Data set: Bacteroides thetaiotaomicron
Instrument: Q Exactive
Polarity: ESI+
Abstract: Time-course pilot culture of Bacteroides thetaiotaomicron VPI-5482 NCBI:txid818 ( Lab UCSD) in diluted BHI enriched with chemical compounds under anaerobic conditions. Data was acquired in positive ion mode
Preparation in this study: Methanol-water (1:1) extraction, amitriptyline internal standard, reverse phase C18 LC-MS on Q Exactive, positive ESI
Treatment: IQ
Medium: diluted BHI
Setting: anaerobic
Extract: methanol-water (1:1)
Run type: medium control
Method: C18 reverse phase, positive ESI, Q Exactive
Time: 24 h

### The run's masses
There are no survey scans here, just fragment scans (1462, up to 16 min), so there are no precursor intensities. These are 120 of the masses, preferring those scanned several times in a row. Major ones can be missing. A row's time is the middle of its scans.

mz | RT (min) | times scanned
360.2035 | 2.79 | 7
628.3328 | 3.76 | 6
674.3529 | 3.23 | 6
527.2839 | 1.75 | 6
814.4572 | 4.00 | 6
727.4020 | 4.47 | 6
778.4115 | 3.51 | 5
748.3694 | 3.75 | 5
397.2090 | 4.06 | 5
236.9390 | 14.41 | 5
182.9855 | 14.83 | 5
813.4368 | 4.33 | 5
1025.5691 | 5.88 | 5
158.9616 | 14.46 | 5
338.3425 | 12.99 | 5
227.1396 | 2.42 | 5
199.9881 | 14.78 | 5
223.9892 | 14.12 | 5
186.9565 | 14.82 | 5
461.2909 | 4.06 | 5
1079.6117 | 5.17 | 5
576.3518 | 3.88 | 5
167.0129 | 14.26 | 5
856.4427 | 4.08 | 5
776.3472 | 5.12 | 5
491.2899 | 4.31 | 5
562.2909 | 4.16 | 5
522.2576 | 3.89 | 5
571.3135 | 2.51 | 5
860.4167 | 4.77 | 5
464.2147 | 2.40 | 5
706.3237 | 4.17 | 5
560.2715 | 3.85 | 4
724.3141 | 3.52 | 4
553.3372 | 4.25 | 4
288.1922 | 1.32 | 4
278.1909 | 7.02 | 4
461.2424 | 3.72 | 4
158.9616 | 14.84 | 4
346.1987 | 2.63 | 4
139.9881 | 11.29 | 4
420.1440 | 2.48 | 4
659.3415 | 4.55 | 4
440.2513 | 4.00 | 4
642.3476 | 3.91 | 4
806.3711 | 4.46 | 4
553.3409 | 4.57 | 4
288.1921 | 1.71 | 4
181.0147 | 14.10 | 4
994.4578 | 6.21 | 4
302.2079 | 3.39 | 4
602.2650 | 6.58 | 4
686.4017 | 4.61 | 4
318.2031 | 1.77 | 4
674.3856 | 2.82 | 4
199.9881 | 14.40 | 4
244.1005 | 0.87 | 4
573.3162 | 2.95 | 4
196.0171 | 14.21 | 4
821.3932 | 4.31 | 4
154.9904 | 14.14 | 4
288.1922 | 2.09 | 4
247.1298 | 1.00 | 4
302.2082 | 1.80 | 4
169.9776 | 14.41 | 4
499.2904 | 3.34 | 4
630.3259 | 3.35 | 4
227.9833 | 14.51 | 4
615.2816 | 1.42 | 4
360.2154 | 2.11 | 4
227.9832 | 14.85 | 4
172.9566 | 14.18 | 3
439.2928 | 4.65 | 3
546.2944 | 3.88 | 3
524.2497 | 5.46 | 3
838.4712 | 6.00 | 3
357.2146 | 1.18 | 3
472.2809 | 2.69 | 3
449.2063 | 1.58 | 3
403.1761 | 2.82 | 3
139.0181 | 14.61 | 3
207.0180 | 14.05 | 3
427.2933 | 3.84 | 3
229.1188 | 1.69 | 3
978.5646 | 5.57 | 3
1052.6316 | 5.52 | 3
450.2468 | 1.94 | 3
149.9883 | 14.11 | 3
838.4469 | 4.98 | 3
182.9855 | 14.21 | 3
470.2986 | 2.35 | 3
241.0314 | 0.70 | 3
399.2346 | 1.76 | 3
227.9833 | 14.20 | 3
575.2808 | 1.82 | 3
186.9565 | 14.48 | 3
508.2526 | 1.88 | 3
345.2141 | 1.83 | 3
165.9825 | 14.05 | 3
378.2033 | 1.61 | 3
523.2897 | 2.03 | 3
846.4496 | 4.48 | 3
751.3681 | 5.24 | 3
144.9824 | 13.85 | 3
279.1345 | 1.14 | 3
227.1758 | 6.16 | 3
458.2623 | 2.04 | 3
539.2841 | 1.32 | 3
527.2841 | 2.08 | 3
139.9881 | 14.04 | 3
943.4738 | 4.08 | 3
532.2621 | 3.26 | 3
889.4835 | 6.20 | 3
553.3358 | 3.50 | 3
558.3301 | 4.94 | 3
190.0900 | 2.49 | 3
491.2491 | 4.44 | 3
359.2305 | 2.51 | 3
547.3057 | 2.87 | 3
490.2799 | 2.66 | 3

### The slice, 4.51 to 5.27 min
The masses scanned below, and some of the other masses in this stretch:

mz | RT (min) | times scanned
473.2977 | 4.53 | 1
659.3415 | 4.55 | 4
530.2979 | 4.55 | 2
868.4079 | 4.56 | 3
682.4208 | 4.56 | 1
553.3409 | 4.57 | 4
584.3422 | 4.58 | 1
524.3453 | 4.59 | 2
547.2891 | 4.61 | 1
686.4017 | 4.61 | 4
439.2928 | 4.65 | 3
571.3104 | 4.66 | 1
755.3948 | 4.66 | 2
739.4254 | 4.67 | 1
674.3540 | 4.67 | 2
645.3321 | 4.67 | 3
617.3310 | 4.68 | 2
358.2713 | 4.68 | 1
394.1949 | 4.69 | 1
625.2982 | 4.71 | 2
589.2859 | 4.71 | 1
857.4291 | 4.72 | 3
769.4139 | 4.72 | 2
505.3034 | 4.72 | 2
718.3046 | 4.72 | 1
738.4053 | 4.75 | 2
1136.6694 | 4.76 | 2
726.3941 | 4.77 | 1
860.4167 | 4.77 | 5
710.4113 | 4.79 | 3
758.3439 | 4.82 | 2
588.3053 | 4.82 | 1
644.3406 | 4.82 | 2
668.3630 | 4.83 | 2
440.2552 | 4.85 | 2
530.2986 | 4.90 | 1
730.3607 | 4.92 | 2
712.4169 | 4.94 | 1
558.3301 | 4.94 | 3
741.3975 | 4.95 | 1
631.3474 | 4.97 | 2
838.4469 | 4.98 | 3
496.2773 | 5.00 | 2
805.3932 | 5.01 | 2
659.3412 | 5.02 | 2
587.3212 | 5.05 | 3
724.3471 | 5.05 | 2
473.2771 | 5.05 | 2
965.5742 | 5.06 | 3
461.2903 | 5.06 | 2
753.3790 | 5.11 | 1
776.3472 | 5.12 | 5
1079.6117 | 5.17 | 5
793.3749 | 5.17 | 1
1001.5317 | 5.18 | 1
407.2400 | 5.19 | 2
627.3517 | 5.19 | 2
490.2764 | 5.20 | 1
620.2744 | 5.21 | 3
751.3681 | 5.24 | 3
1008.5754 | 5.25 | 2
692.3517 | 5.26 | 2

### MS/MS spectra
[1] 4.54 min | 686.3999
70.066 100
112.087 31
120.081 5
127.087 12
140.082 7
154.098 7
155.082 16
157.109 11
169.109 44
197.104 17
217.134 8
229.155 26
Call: Tentatively CCC(C)C(NC(=O)C1CCCN1C(=O)C(Cc1ccccc1)NC(=O)C1CCCN1C(=O)CNC(=O)C(N)CCCNC(=N)N)C(=O)O or a related isomer (C33H51N9O7, [M+H]+). Estimated probability 0.60. Likely class: Polypeptides.
Peak formulas, by exact mass:
229.155 C11H21N2O3+
217.134 C13H17N2O+
197.104 C8H13N4O2+
169.109 C7H13N4O+
157.109 C6H13N4O+
155.082 C7H11N2O2+
154.098 C7H12N3O+
140.082 C6H10N3O+
127.087 C6H11N2O+
120.081 C8H10N+
112.087 C5H10N3+
70.066 C4H8N+

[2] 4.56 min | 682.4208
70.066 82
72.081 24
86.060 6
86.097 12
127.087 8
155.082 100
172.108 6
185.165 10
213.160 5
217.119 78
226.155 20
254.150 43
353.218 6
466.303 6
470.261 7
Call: Fragments with one fitting formula: 172.108 C7H14N3O2+, 155.082 C7H11N2O2+, 127.087 C6H11N2O+, 86.097 C5H12N+, 86.060 C4H8NO+, 72.081 C4H10N+, 70.066 C4H8N+. Commonly read as 70.066 (proline immonium), though other structures fit.

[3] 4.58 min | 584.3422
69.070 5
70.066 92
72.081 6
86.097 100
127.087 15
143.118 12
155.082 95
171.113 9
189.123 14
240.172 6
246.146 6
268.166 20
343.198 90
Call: Fragments with one fitting formula: 171.113 C8H15N2O2+, 155.082 C7H11N2O2+, 143.118 C7H15N2O+, 127.087 C6H11N2O+, 86.097 C5H12N+, 72.081 C4H10N+, 70.066 C4H8N+. Commonly read as 86.097 (leucine or isoleucine immonium), 70.066 (proline immonium), though other structures fit.

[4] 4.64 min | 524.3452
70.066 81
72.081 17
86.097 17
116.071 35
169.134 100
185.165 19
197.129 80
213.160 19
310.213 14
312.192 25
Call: Tentatively CC(C)CC(NC(=O)C(N)C(C)C)C(=O)N1CCCC1C(=O)NC(C(=O)N1CCCC1C(=O)O)C(C)C or a related isomer (C26H45N5O6, [M+H]+). Estimated probability 0.61.
Peak formulas, by exact mass:
312.192 C15H26N3O4+
310.213 C16H28N3O3+
213.160 C11H21N2O2+
197.129 C10H17N2O2+
185.165 C10H21N2O+
169.134 C9H17N2O+
116.071 C5H10NO2+
86.097 C5H12N+
72.081 C4H10N+
70.066 C4H8N+

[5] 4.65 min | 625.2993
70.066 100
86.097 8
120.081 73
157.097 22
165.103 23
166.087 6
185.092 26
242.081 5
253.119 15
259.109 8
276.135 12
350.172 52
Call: Tentatively NC(=O)CCC(NC(=O)C(N)Cc1ccccc1)C(=O)N1CCCC1C(=O)NC(CO)C(=O)NC(Cc1ccccc1)C(=O)O or a related isomer (C31H40N6O8, [M+H]+). Estimated probability 0.62. Likely class: Carboxylic acids and derivatives.
Peak formulas, by exact mass:
350.172 C17H24N3O5+
276.135 C14H18N3O3+
259.109 C14H15N2O3+
242.081 C14H12NO3+
185.092 C8H13N2O3+
166.087 C9H12NO2+
165.103 C9H13N2O+
157.097 C7H13N2O2+
120.081 C8H10N+
86.097 C5H12N+
70.066 C4H8N+

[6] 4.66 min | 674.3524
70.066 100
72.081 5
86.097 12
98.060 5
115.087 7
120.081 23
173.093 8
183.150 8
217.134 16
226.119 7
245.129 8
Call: Tentatively CC(C)C(NC(=O)C(CO)NC(=O)C(CCC(N)=O)NC(=O)C1CCCN1C(=O)C1CCCN1C(=O)C(N)Cc1ccccc1)C(=O)O or a related isomer (C32H47N7O9, [M+H]+). Estimated probability 0.68.
Peak formulas, by exact mass:
245.129 C14H17N2O2+
226.119 C10H16N3O3+
217.134 C13H17N2O+
183.150 C10H19N2O+
173.093 C7H13N2O3+
120.081 C8H10N+
115.087 C5H11N2O+
98.060 C5H8NO+
86.097 C5H12N+
72.081 C4H10N+
70.066 C4H8N+

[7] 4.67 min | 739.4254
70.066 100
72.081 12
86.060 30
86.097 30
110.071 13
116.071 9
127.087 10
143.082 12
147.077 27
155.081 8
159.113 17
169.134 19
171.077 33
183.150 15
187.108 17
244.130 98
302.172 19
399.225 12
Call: Fragments with one fitting formula: 171.077 C7H11N2O3+, 169.134 C9H17N2O+, 147.077 C5H11N2O3+, 143.082 C6H11N2O2+, 127.087 C6H11N2O+, 116.071 C5H10NO2+, 110.071 C5H8N3+, 86.097 C5H12N+, 86.060 C4H8NO+, 72.081 C4H10N+, 70.066 C4H8N+. Commonly read as 86.097 (leucine or isoleucine immonium), 70.066 (proline immonium), though other structures fit. Formula candidates: C35H59N6O11+, score 0.08.

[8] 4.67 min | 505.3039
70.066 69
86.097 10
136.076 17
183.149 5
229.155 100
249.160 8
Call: Tentatively CCC(C)C(NC(=O)C1CCCN1C(=O)C(NC(=O)C(N)Cc1ccc(O)cc1)C(C)CC)C(=O)O or a related isomer (C26H40N4O6, [M+H]+). Estimated probability 0.53.
Peak formulas, by exact mass:
249.160 C14H21N2O2+
229.155 C11H21N2O3+
183.149 C10H19N2O+
136.076 C8H10NO+
86.097 C5H12N+
70.066 C4H8N+

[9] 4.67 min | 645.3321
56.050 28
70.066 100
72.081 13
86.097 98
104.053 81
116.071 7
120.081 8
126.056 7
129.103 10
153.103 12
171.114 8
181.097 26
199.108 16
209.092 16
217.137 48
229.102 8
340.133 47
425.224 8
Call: Tentative composition C28H49N6O9S+. Estimated probability 0.59.
Peak formulas, by exact mass:
217.137 C10H21N2OS+
209.092 C10H13N2O3+
199.108 C9H15N2O3+
181.097 C9H13N2O2+
171.114 C8H15N2O2+
153.103 C8H13N2O+
129.103 C6H13N2O+
126.056 C6H8NO2+
120.081 C8H10N+
116.071 C5H10NO2+
104.053 C4H10NS+
86.097 C5H12N+
72.081 C4H10N+
70.066 C4H8N+
56.050 C3H6N+
Chance of each structure for C28H48N6O9S [M+H]+:
CCC(C)C(NC(=O)C(CCSC)NC(=O)C1CCCN1C(=O)C(N)CCC(=O)O)C(=O)NCC(=O)NC(C(=O)O)C(C)C (0.19)
something else (0.81)

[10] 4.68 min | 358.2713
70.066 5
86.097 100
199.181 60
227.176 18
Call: Likely formula C18H35N3O4 ([M+H]+, ion C18H36N3O4+). Estimated probability 0.99.
Peak formulas, by exact mass:
227.176 C12H23N2O2+
199.181 C11H23N2O+
86.097 C5H12N+
70.066 C4H8N+
Chance of each structure for C18H35N3O4 [M+H]+:
Leu-leu-leu, CC(C)CC(N)C(=O)NC(CC(C)C)C(=O)NC(CC(C)C)C(=O)O (0.15)
Ile-Ile-Ile, CCC(C)C(N)C(=O)NC(C(=O)NC(C(=O)O)C(C)CC)C(C)CC (0.04)
something else (0.81)

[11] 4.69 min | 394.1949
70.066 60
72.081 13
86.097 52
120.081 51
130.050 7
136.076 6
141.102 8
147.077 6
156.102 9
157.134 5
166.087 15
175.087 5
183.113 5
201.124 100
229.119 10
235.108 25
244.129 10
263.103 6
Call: Fragments with one fitting formula: 157.134 C8H17N2O+, 156.102 C8H14NO2+, 147.077 C5H11N2O3+, 136.076 C8H10NO+, 130.050 C5H8NO3+, 120.081 C8H10N+, 86.097 C5H12N+, 72.081 C4H10N+, 70.066 C4H8N+. Commonly read as 120.081 (phenylalanine immonium), 86.097 (leucine or isoleucine immonium), 70.066 (proline immonium), though other structures fit.

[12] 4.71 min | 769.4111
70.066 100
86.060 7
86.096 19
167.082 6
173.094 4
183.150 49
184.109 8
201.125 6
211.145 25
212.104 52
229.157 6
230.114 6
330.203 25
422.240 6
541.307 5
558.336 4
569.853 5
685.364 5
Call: Likely formula C34H56N8O12 ([M+H]+, ion C34H57N8O12+). Estimated probability 0.79.
Peak formulas, by exact mass:
685.364 C32H53N4O12+ (loss of C2H4N4)
558.336 C22H48N5O11+
330.203 C15H28N3O5+
212.104 C9H14N3O3+
211.145 C11H19N2O2+
184.109 C8H14N3O2+
183.150 C10H19N2O+
167.082 C8H11N2O2+
86.096 C5H12N+
86.060 C4H8NO+
70.066 C4H8N+

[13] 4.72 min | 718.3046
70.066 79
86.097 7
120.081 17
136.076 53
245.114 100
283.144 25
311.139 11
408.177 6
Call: Fragments with one fitting formula: 136.076 C8H10NO+, 120.081 C8H10N+, 86.097 C5H12N+, 70.066 C4H8N+. Commonly read as 136.076 (tyrosine immonium), 120.081 (phenylalanine immonium), 70.066 (proline immonium), though other structures fit. Formula candidates: C31H48N3O16+, score 0.08.

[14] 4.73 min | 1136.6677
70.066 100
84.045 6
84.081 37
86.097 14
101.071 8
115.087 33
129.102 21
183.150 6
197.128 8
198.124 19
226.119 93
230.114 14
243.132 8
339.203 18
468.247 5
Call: Fragments with one fitting formula: 129.102 C6H13N2O+, 115.087 C5H11N2O+, 101.071 C4H9N2O+, 86.097 C5H12N+, 84.081 C5H10N+, 84.045 C4H6NO+, 70.066 C4H8N+. Commonly read as 84.081 (lysine or pipecolate immonium), 70.066 (proline immonium), though other structures fit.

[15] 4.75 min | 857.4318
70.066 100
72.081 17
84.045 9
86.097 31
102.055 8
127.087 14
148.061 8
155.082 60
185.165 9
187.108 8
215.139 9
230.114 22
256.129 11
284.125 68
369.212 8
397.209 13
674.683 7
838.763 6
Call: Fragments with one fitting formula: 155.082 C7H11N2O2+, 148.061 C5H10NO4+, 127.087 C6H11N2O+, 102.055 C4H8NO2+, 86.097 C5H12N+, 84.045 C4H6NO+, 72.081 C4H10N+, 70.066 C4H8N+. Commonly read as 86.097 (leucine or isoleucine immonium), 70.066 (proline immonium), though other structures fit.

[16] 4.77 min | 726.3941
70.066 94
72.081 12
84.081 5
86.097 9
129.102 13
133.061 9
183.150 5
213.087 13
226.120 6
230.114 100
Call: Fragments with one fitting formula: 86.097 C5H12N+, 72.081 C4H10N+, 70.066 C4H8N+. Commonly read as 70.066 (proline immonium), though other structures fit.

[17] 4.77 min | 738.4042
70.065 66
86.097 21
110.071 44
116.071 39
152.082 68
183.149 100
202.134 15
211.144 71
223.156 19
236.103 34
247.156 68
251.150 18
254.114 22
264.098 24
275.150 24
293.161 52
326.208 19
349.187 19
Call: Likely formula C34H55N7O11 ([M+H]+, ion C34H56N7O11+). Estimated probability 0.76.
Peak formulas, by exact mass:
264.098 C12H14N3O4+
254.114 C11H16N3O4+
247.156 C13H19N4O+
236.103 C11H14N3O3+
223.156 C11H19N4O+
211.144 C11H19N2O2+
202.134 C12H16N3+
183.149 C10H19N2O+
152.082 C7H10N3O+
116.071 C5H10NO2+
110.071 C5H8N3+
86.097 C5H12N+
70.065 C4H8N+
Chance of each structure for C34H55N7O11 [M+H]+:
CC(C)CC(NC(=O)C1CCCN1C(=O)C(CC(C)C)NC(=O)C(Cc1cnc[nH]1)NCC(=O)C(O)C(O)C(O)CO)C(=O)N1CCCC1C(=O)O (in silico) (0.13)
something else (0.87)

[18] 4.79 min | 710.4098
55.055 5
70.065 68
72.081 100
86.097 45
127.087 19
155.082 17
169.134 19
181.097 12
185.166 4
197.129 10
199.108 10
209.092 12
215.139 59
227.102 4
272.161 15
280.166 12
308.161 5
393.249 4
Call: [M+H]+ of C33H55N7O10; probably CC(C)CC(NC(=O)C(NC(=O)C1CCCN1C(=O)C(N)CCC(=O)O)C(C)C)C(=O)NCC(=O)N1CCCC1C(=O)NC(C(=O)O)C(C)C or a near isomer. Estimated probability 0.74.
Peak formulas, by exact mass:
308.161 C15H22N3O4+
280.166 C14H22N3O3+
272.161 C12H22N3O4+
215.139 C10H19N2O3+
209.092 C10H13N2O3+
199.108 C9H15N2O3+
197.129 C10H17N2O2+
185.166 C10H21N2O+
181.097 C9H13N2O2+
169.134 C9H17N2O+
155.082 C7H11N2O2+
127.087 C6H11N2O+
86.097 C5H12N+
72.081 C4H10N+
70.065 C4H8N+
55.055 C4H7+

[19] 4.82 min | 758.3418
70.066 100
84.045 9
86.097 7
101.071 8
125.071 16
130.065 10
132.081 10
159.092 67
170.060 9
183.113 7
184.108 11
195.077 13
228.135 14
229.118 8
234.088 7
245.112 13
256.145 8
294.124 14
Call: Fragments with one fitting formula: 159.092 C10H11N2+, 132.081 C9H10N+, 130.065 C9H8N+, 125.071 C6H9N2O+, 101.071 C4H9N2O+, 86.097 C5H12N+, 84.045 C4H6NO+, 70.066 C4H8N+. Commonly read as 159.092 (tryptophan immonium), 70.066 (proline immonium), though other structures fit. Formula candidates: C41H52N5O5S2+, score 0.25.

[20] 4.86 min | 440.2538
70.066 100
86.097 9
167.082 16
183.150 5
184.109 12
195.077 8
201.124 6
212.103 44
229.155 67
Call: Fragments with one fitting formula: 167.082 C8H11N2O2+, 86.097 C5H12N+, 70.066 C4H8N+. Commonly read as 70.066 (proline immonium), though other structures fit.

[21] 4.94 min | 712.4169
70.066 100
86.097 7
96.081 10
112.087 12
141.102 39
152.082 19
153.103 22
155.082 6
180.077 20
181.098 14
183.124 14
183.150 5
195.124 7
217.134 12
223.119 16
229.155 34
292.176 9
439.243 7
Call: Fragments with one fitting formula: 155.082 C7H11N2O2+, 153.103 C8H13N2O+, 152.082 C7H10N3O+, 141.102 C7H13N2O+, 112.087 C5H10N3+, 96.081 C6H10N+, 86.097 C5H12N+, 70.066 C4H8N+. Commonly read as 70.066 (proline immonium), though other structures fit.

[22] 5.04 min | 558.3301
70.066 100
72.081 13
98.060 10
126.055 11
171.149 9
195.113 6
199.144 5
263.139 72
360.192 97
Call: [M+H]+ of C29H43N5O6; probably CC(C)C(N)C(=O)NC(C(=O)N1CCCC1C(=O)N1CCCC1C(=O)NC(Cc1ccccc1)C(=O)O)C(C)C or a near isomer. Estimated probability 0.77. Likely class: Polypeptides.
Peak formulas, by exact mass:
360.192 C19H26N3O4+
263.139 C14H19N2O3+
199.144 C10H19N2O2+
195.113 C10H15N2O2+
171.149 C9H19N2O+
126.055 C6H8NO2+
98.060 C5H8NO+
72.081 C4H10N+
70.066 C4H8N+

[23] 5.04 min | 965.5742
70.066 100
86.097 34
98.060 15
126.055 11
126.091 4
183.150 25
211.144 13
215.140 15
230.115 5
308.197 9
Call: Tentative composition C45H77N10O13+. Estimated probability 0.61.
Peak formulas, by exact mass:
308.197 C16H26N3O3+
230.115 C10H12N7+
215.140 C10H19N2O3+
211.144 C11H19N2O2+
183.150 C10H19N2O+
126.091 C7H12NO+
126.055 C6H8NO2+
98.060 C5H8NO+
86.097 C5H12N+
70.066 C4H8N+
Chance of each structure for C45H76N10O13 [M+H]+:
CCC(C)C(N)C(=O)N1CCCC1C(=O)N1CCCC1C(=O)NC(CC(C)C)C(=O)NC(C(=O)NC(CCC(N)=O)C(=O)NC(C(=O)N1CCCC1C(=O)NC(C(=O)O)C(C)C)C(C)O)C(C)O (0.12)
something else (0.88)

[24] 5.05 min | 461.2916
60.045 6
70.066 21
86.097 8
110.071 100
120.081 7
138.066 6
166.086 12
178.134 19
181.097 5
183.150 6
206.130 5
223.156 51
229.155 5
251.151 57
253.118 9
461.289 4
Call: Fragments with one fitting formula: 138.066 C6H8N3O+, 120.081 C8H10N+, 110.071 C5H8N3+, 86.097 C5H12N+, 70.066 C4H8N+, 60.045 C2H6NO+. Commonly read as 110.071 (histidine immonium), 70.066 (proline immonium), though other structures fit.

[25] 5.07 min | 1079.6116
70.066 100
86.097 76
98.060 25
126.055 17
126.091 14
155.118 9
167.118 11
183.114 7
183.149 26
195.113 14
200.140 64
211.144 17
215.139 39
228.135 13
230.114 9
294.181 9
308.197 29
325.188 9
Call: Tentatively CCC(C)C(NC(=O)C(N)CC(N)=O)C(=O)N1CCCC1C(=O)N1CCCC1C(=O)NC(CC(C)C)C(=O)NC(C(=O)NC(CCC(N)=O)C(=O)NC(C(=O)N1CCCC1C(=O)NC(C(=O)O)C(C)C)C(C)O)C(C)O or a related isomer (C49H82N12O15, [M+H]+). Estimated probability 0.52.
Peak formulas, by exact mass:
308.197 C16H26N3O3+
294.181 C15H24N3O3+
228.135 C10H18N3O3+
215.139 C10H19N2O3+
211.144 C11H19N2O2+
200.140 C9H18N3O2+
195.113 C10H15N2O2+
183.149 C10H19N2O+
183.114 C9H15N2O2+
167.118 C9H15N2O+
155.118 C8H15N2O+
126.091 C7H12NO+
126.055 C6H8NO2+
98.060 C5H8NO+
86.097 C5H12N+
70.066 C4H8N+
Chance of each structure for C49H82N12O15 [M+H]+:
CCC(C)C(NC(=O)C(N)CC(N)=O)C(=O)N1CCCC1C(=O)N1CCCC1C(=O)NC(CC(C)C)C(=O)NC(C(=O)NC(CCC(N)=O)C(=O)NC(C(=O)N1CCCC1C(=O)NC(C(=O)O)C(C)C)C(C)O)C(C)O (0.25)
something else (0.75)

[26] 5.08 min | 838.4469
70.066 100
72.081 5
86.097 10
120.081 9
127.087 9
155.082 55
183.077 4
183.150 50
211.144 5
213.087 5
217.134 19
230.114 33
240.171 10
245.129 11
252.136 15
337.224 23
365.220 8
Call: Tentatively CCC(C)C(NC(=O)C1CCCN1C(=O)CNC(=O)C1CCCN1C(=O)C(Cc1ccccc1)NC(=O)C1CCCN1)C(=O)N1CCCC1C(=O)NC(CC(N)=O)C(=O)O or a related isomer (C41H59N9O10, [M+H]+). Estimated probability 0.51. Likely class: Peptidomimetics.
Peak formulas, by exact mass:
245.129 C14H17N2O2+
240.171 C12H22N3O2+
217.134 C13H17N2O+
213.087 C9H13N2O4+
211.144 C11H19N2O2+
183.150 C10H19N2O+
183.077 C8H11N2O3+
155.082 C7H11N2O2+
127.087 C6H11N2O+
120.081 C8H10N+
86.097 C5H12N+
72.081 C4H10N+
70.066 C4H8N+
Chance of each structure for C41H59N9O10 [M+H]+:
CCC(C)C(NC(=O)C1CCCN1C(=O)CNC(=O)C1CCCN1C(=O)C(Cc1ccccc1)NC(=O)C1CCCN1)C(=O)N1CCCC1C(=O)NC(CC(N)=O)C(=O)O (0.42)
CC(C)CC(NC(=O)C1CCCN1C(=O)CNC(=O)C1CCCN1C(=O)C(Cc1ccccc1)NC(=O)C1CCCN1)C(=O)N1CCCC1C(=O)NC(CC(N)=O)C(=O)O (in silico) (0.03)
something else (0.55)

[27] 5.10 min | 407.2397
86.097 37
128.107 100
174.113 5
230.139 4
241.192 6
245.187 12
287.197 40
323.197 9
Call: Precursor loses C6H10O5 to 245.187. Formula candidates: C18H35N2O8+, score 0.63. If C18H35N2O8+: peaks explained: 323.197 C17H27N2O4+, 287.197 C14H27N2O4+, 245.187 C12H25N2O3+, 241.192 C13H25N2O2+, 230.139 C11H20NO4+, 174.113 C8H16NO3+, 128.107 C7H14NO+, 86.097 C5H12N+.

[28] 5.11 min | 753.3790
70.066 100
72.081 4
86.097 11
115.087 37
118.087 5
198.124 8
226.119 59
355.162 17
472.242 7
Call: Likely formula C33H52N8O12 ([M+H]+, ion C33H53N8O12+). Estimated probability 0.78. Likely class: Polypeptides.
Peak formulas, by exact mass:
226.119 C10H16N3O3+
198.124 C9H16N3O2+
118.087 C5H12NO2+
115.087 C5H11N2O+
86.097 C5H12N+
72.081 C4H10N+
70.066 C4H8N+
Chance of each structure for C33H52N8O12 [M+H]+:
CC(C)CC(NC(=O)CNC(=O)C1CCC(=O)N1)C(=O)N1CCCC1C(=O)NC(CCC(N)=O)C(=O)NC(CCC(=O)O)C(=O)NC(C(=O)O)C(C)C (in silico) (0.06)
CCC(C)C(NC(=O)CNC(=O)C1CCC(=O)N1)C(=O)N1CCCC1C(=O)NC(CCC(N)=O)C(=O)NC(CCC(=O)O)C(=O)NC(C(=O)O)C(C)C (in silico) (0.04)
something else (0.90)

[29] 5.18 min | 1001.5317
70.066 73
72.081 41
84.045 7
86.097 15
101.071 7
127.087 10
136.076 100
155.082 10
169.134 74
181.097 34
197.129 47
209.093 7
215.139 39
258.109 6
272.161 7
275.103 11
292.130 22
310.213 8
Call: [M+H]+ of C47H72N10O14; probably CC(C)CC(NC(=O)C(NC(=O)C1CCCN1C(=O)C(CCC(=O)O)NC(=O)C(CCC(N)=O)NC(=O)C(N)Cc1ccc(O)cc1)C(C)C)C(=O)NCC(=O)N1CCCC1C(=O)NC(C(=O)O)C(C)C or a near isomer. Estimated probability 0.74. Likely class: Carboxylic acids and derivatives.
Peak formulas, by exact mass:
310.213 C16H28N3O3+
215.139 C10H19N2O3+
209.093 C10H13N2O3+
197.129 C10H17N2O2+
181.097 C9H13N2O2+
169.134 C9H17N2O+
155.082 C7H11N2O2+
136.076 C8H10NO+
127.087 C6H11N2O+
101.071 C4H9N2O+
86.097 C5H12N+
84.045 C4H6NO+
72.081 C4H10N+
70.066 C4H8N+

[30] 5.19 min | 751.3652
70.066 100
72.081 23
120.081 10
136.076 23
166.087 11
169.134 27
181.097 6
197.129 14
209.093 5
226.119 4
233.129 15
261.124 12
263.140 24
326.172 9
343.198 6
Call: Likely formula C38H50N6O10 ([M+H]+, ion C38H51N6O10+). This scan alone may not settle the call. Estimated probability 0.72.
Peak formulas, by exact mass:
326.172 C15H24N3O5+
263.140 C14H19N2O3+
261.124 C14H17N2O3+
233.129 C13H17N2O2+
226.119 C10H16N3O3+
209.093 C10H13N2O3+
197.129 C10H17N2O2+
181.097 C9H13N2O2+
169.134 C9H17N2O+
166.087 C9H12NO2+
136.076 C8H10NO+
120.081 C8H10N+
72.081 C4H10N+
70.066 C4H8N+
Chance of each structure for C38H50N6O10 [M+H]+:
CC(C)C(NC(=O)C1CCCN1C(=O)C(N)Cc1ccc(O)cc1)C(=O)NC(CCC(=O)O)C(=O)N1CCCC1C(=O)NC(Cc1ccccc1)C(=O)O (0.44)
something else (0.56)

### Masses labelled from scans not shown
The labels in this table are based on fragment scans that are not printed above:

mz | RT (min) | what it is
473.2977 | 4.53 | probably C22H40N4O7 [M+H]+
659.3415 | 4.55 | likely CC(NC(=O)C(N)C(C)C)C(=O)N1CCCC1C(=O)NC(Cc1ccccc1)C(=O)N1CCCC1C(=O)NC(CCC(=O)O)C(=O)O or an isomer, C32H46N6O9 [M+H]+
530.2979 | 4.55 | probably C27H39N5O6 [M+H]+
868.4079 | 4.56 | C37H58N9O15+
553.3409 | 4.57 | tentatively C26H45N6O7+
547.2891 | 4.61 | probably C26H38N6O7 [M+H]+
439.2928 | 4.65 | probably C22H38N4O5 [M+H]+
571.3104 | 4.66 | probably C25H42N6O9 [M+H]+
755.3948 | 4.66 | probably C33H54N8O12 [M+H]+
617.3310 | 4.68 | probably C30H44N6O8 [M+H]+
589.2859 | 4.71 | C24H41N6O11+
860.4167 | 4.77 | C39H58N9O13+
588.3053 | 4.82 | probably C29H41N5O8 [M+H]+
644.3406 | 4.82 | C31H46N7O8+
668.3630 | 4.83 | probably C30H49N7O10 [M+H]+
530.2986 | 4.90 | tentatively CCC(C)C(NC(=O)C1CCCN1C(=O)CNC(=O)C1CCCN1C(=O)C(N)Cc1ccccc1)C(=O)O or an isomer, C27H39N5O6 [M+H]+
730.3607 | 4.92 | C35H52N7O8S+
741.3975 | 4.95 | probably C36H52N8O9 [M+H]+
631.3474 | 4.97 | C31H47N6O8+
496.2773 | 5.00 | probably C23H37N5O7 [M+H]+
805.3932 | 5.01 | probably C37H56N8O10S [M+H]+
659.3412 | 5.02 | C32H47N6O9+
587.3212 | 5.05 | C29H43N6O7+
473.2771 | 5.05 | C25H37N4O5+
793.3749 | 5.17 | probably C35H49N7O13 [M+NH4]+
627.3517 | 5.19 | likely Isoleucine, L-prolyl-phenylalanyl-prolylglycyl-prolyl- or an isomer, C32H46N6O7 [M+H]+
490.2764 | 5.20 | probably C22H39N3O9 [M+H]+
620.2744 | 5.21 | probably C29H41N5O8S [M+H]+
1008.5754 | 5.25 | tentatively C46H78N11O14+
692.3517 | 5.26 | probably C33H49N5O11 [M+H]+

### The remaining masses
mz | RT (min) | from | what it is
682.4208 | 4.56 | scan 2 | unknown
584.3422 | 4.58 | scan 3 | unknown
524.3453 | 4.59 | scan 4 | tentatively CC(C)CC(NC(=O)C(N)C(C)C)C(=O)N1CCCC1C(=O)NC(C(=O)N1CCCC1C(=O)O)C(C)C or an isomer, C26H45N5O6 [M+H]+
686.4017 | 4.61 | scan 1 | tentatively CCC(C)C(NC(=O)C1CCCN1C(=O)C(Cc1ccccc1)NC(=O)C1CCCN1C(=O)CNC(=O)C(N)CCCNC(=N)N)C(=O)O or an isomer, C33H51N9O7 [M+H]+
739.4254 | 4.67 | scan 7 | unknown
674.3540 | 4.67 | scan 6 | tentatively CC(C)C(NC(=O)C(CO)NC(=O)C(CCC(N)=O)NC(=O)C1CCCN1C(=O)C1CCCN1C(=O)C(N)Cc1ccccc1)C(=O)O or an isomer, C32H47N7O9 [M+H]+
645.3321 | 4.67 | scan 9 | tentatively C28H49N6O9S+
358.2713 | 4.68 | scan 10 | probably C18H35N3O4 [M+H]+
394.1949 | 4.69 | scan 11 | unknown
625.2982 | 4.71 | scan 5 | tentatively NC(=O)CCC(NC(=O)C(N)Cc1ccccc1)C(=O)N1CCCC1C(=O)NC(CO)C(=O)NC(Cc1ccccc1)C(=O)O or an isomer, C31H40N6O8 [M+H]+
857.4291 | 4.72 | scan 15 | unknown
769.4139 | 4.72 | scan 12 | probably C34H56N8O12 [M+H]+
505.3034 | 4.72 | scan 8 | tentatively CCC(C)C(NC(=O)C1CCCN1C(=O)C(NC(=O)C(N)Cc1ccc(O)cc1)C(C)CC)C(=O)O or an isomer, C26H40N4O6 [M+H]+
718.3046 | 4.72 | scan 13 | unknown
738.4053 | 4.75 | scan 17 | probably C34H55N7O11 [M+H]+
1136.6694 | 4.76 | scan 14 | unknown
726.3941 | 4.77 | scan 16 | unknown
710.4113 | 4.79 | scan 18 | likely CC(C)CC(NC(=O)C(NC(=O)C1CCCN1C(=O)C(N)CCC(=O)O)C(C)C)C(=O)NCC(=O)N1CCCC1C(=O)NC(C(=O)O)C(C)C or an isomer, C33H55N7O10 [M+H]+
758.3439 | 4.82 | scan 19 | unknown
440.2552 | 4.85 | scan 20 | unknown
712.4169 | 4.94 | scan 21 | unknown
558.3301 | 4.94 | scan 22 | likely CC(C)C(N)C(=O)NC(C(=O)N1CCCC1C(=O)N1CCCC1C(=O)NC(Cc1ccccc1)C(=O)O)C(C)C or an isomer, C29H43N5O6 [M+H]+
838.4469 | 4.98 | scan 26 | tentatively CCC(C)C(NC(=O)C1CCCN1C(=O)CNC(=O)C1CCCN1C(=O)C(Cc1ccccc1)NC(=O)C1CCCN1)C(=O)N1CCCC1C(=O)NC(CC(N)=O)C(=O)O or an isomer, C41H59N9O10 [M+H]+
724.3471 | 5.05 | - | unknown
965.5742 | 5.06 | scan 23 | tentatively C45H77N10O13+
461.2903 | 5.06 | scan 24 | unknown
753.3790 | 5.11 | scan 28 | probably C33H52N8O12 [M+H]+
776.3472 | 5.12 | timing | probably [M+H]+ of the molecule that gives 793.3749 (C35H49N7O13)
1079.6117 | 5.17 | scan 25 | tentatively CCC(C)C(NC(=O)C(N)CC(N)=O)C(=O)N1CCCC1C(=O)N1CCCC1C(=O)NC(CC(C)C)C(=O)NC(C(=O)NC(CCC(N)=O)C(=O)NC(C(=O)N1CCCC1C(=O)NC(C(=O)O)C(C)C)C(C)O)C(C)O or an isomer, C49H82N12O15 [M+H]+
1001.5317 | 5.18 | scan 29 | likely CC(C)CC(NC(=O)C(NC(=O)C1CCCN1C(=O)C(CCC(=O)O)NC(=O)C(CCC(N)=O)NC(=O)C(N)Cc1ccc(O)cc1)C(C)C)C(=O)NCC(=O)N1CCCC1C(=O)NC(C(=O)O)C(C)C or an isomer, C47H72N10O14 [M+H]+
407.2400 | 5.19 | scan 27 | unknown
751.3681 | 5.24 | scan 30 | probably C38H50N6O10 [M+H]+

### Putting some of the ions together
- At 5.17 min, 2 masses probably come from one molecule, C35H49N7O13: 793.3749 [M+NH4]+ and 776.3472 [M+H]+.